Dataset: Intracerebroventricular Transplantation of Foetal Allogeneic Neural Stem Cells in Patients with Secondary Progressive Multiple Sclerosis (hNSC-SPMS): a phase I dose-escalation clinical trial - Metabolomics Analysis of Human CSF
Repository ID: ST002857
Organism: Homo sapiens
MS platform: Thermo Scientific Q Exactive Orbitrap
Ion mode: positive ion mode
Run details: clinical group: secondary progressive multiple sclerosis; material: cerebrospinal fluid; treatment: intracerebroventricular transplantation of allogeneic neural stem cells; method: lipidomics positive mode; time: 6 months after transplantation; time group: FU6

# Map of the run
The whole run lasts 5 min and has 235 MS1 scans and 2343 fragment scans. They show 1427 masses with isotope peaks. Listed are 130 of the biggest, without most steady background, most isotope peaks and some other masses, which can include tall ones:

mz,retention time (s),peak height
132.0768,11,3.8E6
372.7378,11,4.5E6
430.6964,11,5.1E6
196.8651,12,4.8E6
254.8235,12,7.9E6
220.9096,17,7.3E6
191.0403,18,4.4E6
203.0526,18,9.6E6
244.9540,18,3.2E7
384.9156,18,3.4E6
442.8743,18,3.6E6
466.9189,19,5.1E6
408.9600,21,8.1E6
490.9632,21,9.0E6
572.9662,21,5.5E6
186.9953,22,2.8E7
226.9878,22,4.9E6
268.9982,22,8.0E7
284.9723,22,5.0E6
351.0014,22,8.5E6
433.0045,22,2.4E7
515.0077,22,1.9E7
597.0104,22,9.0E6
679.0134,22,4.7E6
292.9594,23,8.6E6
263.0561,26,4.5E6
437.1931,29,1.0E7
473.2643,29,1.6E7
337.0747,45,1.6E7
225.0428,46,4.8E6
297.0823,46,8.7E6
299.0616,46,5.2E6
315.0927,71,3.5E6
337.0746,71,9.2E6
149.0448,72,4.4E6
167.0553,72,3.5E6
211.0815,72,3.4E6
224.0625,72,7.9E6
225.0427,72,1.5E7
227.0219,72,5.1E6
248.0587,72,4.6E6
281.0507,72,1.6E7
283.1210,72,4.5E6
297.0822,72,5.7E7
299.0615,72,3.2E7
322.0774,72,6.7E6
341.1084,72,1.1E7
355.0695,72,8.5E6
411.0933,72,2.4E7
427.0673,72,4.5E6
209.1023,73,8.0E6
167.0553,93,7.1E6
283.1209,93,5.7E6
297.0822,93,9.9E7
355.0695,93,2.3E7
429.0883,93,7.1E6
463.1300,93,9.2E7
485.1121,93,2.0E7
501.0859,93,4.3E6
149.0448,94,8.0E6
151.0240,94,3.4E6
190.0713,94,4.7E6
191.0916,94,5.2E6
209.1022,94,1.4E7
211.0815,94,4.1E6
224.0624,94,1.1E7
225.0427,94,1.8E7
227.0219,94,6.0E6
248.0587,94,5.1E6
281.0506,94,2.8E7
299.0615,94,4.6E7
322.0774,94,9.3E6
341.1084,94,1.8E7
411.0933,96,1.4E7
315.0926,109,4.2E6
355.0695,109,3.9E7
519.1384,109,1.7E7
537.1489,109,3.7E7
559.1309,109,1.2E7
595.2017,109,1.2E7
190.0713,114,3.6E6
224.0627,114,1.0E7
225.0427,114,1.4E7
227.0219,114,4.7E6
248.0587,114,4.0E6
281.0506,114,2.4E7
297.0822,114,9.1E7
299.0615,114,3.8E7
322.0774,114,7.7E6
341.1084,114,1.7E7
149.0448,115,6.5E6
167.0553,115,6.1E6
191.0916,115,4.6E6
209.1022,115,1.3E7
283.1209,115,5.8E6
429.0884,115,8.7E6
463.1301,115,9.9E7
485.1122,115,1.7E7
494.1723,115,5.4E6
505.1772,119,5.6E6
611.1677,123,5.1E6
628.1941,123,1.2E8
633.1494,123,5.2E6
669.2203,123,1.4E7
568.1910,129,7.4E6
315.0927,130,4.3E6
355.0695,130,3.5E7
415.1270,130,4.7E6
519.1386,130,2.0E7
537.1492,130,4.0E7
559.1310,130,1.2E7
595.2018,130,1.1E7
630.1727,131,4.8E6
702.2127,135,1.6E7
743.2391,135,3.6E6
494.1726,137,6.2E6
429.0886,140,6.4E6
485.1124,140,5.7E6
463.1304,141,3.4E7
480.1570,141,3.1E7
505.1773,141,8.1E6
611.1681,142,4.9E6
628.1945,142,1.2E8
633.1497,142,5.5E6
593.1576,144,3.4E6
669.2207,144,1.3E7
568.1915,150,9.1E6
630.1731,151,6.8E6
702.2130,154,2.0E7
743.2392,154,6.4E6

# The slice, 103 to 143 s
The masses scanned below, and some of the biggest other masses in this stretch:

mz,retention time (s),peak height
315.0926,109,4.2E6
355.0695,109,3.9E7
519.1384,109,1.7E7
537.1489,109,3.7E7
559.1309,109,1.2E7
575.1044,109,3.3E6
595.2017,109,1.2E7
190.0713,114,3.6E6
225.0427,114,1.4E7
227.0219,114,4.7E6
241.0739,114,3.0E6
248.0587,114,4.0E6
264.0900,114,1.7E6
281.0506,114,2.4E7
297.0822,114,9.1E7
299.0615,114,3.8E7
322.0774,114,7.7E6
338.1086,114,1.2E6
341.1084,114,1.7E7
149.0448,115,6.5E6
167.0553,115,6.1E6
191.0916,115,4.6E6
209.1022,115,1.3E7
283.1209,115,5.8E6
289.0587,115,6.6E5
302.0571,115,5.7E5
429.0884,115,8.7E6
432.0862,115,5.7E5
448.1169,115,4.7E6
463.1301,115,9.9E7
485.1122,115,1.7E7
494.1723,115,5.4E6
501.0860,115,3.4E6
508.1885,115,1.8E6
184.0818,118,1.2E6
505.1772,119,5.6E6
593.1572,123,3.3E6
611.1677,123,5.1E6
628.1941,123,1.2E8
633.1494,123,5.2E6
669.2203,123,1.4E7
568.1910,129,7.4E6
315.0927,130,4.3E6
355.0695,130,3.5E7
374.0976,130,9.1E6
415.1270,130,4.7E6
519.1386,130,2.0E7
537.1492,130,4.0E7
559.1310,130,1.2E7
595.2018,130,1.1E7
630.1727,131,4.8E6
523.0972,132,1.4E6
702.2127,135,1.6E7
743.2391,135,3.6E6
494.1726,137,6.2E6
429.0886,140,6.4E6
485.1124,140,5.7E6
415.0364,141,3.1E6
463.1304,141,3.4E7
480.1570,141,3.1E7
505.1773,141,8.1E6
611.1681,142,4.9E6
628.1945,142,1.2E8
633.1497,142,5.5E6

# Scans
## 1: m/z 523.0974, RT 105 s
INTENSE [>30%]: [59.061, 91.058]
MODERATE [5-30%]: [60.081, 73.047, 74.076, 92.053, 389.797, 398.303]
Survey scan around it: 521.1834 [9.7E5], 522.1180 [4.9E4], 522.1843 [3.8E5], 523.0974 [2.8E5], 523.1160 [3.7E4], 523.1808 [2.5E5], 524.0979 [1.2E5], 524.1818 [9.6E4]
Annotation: No annotation. The spectrum may be mixed.

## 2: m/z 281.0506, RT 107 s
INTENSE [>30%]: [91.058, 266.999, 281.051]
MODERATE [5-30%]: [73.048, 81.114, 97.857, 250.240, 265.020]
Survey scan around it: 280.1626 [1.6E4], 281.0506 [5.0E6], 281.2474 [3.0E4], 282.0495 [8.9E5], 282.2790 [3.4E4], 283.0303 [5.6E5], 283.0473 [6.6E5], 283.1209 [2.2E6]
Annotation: Likely siloxane background ion.

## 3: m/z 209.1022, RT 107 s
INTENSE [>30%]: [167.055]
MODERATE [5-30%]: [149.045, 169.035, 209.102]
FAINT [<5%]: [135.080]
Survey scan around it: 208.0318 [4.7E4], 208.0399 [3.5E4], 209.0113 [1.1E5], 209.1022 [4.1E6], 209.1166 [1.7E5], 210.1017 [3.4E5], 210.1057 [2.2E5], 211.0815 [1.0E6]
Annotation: Tentative composition C8H17O6+.
Ranked candidates for C8H16O6 [M+H]+:
  propan-2-yl (2S,3R,4R)-2,3,4,5-tetrahydroxypentanoate, CC(C)OC(=O)C(O)C(O)C(O)CO 19%
  none of these 81%
Assigned peaks:
  m/z 149.045 C5H9O5+ loss of C3H8O
  m/z 167.055 C5H11O6+ loss of C3H6
  m/z 209.102 C8H17O6+ (precursor)

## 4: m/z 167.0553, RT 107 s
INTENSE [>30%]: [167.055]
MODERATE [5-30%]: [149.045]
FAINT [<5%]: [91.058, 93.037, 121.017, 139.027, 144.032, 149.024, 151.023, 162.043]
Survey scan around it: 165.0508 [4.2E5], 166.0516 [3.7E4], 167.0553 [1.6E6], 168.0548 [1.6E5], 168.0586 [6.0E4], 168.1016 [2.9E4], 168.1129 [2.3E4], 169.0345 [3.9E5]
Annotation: Appears at about the same time as scan 3, whose fragments include this mass, so it may be a piece broken off in the ion source. Without that clue: [M+H]+ of C5H10O6; best candidate, uncertain: Xylonic acid, O=C(O)C(O)C(O)C(O)CO.
Ranked candidates for C5H10O6 [M+H]+:
  Xylonic acid, O=C(O)C(O)C(O)C(O)CO 70%
  none of these 30%
Assigned peaks:
  m/z 149.045 C5H9O5+ loss of H2O
  m/z 167.055 C5H11O6+ (precursor)

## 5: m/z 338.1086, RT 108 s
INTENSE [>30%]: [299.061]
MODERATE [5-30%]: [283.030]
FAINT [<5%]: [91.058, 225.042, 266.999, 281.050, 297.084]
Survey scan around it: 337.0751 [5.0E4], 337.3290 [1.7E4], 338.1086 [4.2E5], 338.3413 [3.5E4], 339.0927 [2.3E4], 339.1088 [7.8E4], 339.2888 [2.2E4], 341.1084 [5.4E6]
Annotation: Likely siloxane background ion.

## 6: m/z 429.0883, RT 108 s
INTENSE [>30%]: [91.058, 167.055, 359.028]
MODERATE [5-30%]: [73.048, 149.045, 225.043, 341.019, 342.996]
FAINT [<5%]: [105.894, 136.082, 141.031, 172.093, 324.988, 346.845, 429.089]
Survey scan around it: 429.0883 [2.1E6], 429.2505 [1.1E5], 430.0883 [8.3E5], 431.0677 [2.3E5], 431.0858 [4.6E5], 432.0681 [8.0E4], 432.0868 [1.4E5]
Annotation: Likely siloxane background ion.

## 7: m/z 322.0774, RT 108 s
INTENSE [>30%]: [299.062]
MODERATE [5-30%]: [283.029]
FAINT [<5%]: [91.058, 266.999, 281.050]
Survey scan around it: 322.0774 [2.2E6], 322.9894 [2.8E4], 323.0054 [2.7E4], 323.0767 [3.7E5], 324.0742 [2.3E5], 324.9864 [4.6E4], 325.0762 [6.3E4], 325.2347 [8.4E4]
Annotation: Likely siloxane background ion.

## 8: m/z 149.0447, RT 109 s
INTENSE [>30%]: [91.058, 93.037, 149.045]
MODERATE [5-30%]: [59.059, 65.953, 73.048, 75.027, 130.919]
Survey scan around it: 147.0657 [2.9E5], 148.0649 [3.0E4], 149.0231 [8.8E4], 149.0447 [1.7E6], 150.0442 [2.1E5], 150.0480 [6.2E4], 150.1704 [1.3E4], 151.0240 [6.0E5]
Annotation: Comes out with scan 4, which has this ion among its fragments, so it may be a piece broken off in the ion source. Going by this scan only: Tentative composition C5H9O5+. Another ion of the same compound would help confirm this.

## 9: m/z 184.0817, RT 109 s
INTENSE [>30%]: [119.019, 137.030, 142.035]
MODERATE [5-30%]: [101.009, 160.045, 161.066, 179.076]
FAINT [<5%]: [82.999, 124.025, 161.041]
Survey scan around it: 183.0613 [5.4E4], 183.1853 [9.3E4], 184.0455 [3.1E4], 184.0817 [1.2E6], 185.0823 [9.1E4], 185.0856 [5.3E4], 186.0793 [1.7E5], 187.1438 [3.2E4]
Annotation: Likely magnesium adduct ion: MgC7H14NO3+.

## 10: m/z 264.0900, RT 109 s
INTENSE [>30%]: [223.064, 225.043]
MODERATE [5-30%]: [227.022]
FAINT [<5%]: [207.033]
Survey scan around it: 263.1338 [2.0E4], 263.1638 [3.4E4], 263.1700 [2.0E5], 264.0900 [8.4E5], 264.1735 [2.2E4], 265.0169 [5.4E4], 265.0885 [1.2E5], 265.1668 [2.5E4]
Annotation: Likely siloxane background ion.

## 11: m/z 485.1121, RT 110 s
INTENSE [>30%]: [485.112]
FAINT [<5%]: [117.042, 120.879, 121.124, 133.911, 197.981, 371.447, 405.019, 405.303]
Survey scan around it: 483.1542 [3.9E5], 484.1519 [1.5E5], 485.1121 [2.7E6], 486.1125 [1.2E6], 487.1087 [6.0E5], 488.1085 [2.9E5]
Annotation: Tentative composition C23H21F3N2NaO3S+. Another ion of the same compound would help confirm this.

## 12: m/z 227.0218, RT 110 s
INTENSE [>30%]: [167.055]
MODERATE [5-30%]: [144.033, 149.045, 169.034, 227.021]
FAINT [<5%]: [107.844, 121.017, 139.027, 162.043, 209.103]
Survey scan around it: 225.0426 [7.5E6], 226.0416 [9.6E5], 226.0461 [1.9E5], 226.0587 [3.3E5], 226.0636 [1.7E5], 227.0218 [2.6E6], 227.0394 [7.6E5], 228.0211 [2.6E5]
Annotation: Likely siloxane background ion.

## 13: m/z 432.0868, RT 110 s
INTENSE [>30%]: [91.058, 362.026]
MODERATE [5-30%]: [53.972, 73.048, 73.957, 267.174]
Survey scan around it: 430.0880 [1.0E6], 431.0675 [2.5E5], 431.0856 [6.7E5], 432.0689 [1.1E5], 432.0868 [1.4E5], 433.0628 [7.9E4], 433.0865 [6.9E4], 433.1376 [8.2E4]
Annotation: Not annotated.

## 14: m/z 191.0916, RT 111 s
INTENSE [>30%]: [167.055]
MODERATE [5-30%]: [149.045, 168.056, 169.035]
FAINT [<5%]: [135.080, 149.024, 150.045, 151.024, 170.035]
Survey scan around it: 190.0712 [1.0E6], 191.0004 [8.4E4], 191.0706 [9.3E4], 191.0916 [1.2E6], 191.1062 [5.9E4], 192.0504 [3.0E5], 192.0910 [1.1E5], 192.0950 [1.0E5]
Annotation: Likely siloxane background ion.

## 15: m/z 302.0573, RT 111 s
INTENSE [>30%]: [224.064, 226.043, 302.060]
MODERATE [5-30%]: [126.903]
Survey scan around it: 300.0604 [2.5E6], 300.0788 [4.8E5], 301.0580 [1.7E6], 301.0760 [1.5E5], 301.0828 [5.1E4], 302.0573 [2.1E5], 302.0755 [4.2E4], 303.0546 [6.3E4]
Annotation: Tentative composition C12H13N3NaO3S+.
Assigned peaks:
  m/z 226.043 C10H9N3NaS+ loss of C2H4O3
  m/z 302.060 C12H13N3NaO3S+ (precursor)

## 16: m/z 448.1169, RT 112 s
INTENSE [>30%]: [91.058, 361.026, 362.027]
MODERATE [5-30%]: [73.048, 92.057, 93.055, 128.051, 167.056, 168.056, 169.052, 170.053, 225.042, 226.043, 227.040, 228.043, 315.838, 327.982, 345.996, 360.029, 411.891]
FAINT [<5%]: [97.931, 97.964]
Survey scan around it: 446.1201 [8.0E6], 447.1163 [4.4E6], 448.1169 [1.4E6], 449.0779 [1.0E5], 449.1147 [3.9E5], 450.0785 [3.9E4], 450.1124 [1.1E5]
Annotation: Likely metal adduct ion.

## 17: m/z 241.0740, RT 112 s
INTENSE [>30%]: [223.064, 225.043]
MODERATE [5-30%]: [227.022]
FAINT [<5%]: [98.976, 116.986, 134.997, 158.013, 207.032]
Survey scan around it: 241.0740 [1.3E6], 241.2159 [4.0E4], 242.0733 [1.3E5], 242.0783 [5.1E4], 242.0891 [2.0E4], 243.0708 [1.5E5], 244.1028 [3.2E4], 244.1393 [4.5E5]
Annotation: Likely siloxane background ion.

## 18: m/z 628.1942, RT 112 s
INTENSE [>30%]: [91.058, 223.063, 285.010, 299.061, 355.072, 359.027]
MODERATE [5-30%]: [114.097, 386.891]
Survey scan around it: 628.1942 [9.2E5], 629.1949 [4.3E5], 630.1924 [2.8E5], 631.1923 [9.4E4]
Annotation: Likely siloxane background ion.

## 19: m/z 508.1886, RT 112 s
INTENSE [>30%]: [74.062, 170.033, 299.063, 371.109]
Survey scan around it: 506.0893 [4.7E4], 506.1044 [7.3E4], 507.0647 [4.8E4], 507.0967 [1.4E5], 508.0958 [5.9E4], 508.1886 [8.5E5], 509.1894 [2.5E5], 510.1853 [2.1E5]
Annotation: Likely siloxane background ion. This scan alone may not settle the call.

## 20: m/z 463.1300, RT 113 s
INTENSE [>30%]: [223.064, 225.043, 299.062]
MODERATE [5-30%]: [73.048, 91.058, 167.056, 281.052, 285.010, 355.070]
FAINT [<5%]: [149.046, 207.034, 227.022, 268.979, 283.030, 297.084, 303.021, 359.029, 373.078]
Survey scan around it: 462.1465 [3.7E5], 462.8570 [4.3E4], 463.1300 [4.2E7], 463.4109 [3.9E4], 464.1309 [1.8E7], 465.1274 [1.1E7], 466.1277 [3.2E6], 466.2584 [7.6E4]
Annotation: Elutes with scan 11, and together they fit one molecule, C23H21F3N2O3S, as [M+Na]+ there and [M+H]+ here. From this scan alone: Likely siloxane background ion.

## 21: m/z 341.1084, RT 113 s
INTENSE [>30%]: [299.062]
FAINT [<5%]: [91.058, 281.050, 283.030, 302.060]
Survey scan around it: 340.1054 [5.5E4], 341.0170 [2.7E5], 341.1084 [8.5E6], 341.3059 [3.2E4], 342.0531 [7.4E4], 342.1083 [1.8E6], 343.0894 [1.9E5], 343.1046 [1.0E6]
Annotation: Likely siloxane background ion.

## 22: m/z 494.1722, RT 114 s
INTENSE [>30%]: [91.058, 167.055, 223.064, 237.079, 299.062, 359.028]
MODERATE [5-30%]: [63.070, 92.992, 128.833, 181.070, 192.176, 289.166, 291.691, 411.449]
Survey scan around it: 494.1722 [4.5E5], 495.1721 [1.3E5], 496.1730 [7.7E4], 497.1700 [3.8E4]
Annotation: Likely siloxane background ion.

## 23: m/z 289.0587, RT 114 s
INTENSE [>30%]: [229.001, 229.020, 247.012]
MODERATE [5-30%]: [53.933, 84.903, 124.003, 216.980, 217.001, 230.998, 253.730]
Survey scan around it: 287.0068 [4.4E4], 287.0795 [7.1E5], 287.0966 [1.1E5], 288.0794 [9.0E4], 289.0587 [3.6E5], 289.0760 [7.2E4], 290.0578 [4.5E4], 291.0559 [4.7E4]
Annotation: Tentative composition C11H14ClN2O5+. This scan alone may not settle the call.
Assigned peaks:
  m/z 217.001 C7H6ClN2O4+ loss of C4H8O
  m/z 229.001 C8H6ClN2O4+ loss of C3H8O
  m/z 247.012 C8H8ClN2O5+ loss of C3H6

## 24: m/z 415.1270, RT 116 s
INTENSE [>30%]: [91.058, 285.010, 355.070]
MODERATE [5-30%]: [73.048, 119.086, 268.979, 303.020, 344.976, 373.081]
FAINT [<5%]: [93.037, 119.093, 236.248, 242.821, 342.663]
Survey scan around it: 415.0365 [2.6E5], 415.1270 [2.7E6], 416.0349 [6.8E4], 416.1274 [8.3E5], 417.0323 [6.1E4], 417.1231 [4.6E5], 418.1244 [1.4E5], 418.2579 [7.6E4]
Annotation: Likely siloxane background ion.

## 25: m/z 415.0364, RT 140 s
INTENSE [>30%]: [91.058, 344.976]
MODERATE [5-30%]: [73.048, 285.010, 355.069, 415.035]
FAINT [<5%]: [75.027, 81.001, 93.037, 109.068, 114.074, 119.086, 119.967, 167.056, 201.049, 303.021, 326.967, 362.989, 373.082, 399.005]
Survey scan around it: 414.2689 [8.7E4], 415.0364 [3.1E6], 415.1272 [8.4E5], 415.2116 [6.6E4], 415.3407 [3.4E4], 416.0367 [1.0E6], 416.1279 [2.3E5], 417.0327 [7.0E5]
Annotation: Formula candidates: C13H19O11S2+ 0.89. Top candidate: [M+H]+ of C13H18O11S2. If C13H19O11S2+: fragments: 355.069 C12H19O10S+, 344.976 C12H9O8S2+, 285.010 C8H13O7S2+, 119.086 C9H11+, 91.058 C4H11S+.

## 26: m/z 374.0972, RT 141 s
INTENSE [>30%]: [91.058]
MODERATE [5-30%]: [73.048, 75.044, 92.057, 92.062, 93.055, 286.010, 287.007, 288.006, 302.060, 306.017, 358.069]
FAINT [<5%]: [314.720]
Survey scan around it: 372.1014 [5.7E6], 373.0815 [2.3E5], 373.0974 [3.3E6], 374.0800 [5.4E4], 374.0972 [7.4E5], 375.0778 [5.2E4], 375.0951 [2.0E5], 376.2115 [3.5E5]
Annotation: Formula candidates: C15H18F2N3O4S+ 0.60. Top candidate: [M+H]+ of C15H17F2N3O4S. If C15H18F2N3O4S+: assigned product ions: 358.069 C14H14F2N3O4S+, 286.010 C10H6F2N3O3S+, 93.055 C3H9O3+, 91.058 C4H11S+, 75.044 C3H7O2+.

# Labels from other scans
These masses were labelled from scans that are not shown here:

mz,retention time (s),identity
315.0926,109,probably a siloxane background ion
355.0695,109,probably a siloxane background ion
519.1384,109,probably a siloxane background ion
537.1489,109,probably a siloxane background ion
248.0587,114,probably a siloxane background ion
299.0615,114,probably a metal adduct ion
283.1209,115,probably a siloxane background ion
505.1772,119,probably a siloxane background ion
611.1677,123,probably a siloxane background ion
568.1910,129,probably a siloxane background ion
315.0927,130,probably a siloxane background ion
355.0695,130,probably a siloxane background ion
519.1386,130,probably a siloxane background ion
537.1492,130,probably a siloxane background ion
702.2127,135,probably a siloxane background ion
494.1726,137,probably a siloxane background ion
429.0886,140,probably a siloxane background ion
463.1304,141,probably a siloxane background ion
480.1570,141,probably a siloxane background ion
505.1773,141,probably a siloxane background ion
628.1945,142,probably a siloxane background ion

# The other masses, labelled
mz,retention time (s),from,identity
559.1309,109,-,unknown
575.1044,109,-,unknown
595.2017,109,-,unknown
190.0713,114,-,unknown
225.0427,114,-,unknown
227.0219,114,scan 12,probably a siloxane background ion
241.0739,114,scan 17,probably a siloxane background ion
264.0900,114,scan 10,probably a siloxane background ion
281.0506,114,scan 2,probably a siloxane background ion
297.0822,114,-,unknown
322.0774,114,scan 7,probably a siloxane background ion
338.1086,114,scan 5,probably a siloxane background ion
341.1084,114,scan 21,probably a siloxane background ion
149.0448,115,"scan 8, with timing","C5H9O5+, probably an in-source fragment of the molecule that gives 167.0553 (tentatively Xylonic acid)"
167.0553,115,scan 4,"tentatively Xylonic acid, C5H10O6 [M+H]+"
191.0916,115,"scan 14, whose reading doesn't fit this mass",unknown
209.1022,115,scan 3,tentatively C8H17O6+
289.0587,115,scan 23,tentatively C11H14ClN2O5+
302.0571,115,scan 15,tentatively C12H13N3NaO3S+
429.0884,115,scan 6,probably a siloxane background ion
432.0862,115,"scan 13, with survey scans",probably an isotope peak of 429.0884
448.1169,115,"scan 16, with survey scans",probably an isotope peak of 445.1196
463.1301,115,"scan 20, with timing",probably [M+H]+ of the molecule that gives 485.1122 (tentatively C23H21F3N2O3S)
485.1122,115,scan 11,"tentatively C23H21F3N2NaO3S+, which with 463.1301 and 501.0860 fits [M+Na]+ of C23H21F3N2O3S"
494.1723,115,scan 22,probably a siloxane background ion
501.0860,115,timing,probably [M+K]+ of the molecule that gives 485.1122 (tentatively C23H21F3N2O3S)
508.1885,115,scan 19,probably a siloxane background ion
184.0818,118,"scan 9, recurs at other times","probably a magnesium adduct ion (perhaps background, or a peak's tail)"
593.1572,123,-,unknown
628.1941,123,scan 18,probably a siloxane background ion
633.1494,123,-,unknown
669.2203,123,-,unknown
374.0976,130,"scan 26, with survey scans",probably an isotope peak of 371.1009
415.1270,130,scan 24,probably a siloxane background ion
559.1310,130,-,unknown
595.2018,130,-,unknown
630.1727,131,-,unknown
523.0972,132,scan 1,unknown
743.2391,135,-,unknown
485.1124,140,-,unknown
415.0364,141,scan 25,unknown
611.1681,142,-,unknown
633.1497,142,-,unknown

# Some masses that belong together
- At 115 s, 2 masses probably come from one molecule, tentatively Xylonic acid (C5H10O6): 167.0553 [M+H]+ and 149.0448 fragment.
- At 115 s, 3 masses probably come from one molecule, C23H21F3N2O3S: 485.1122 [M+Na]+, 463.1301 [M+H]+ and 501.0860 [M+K]+.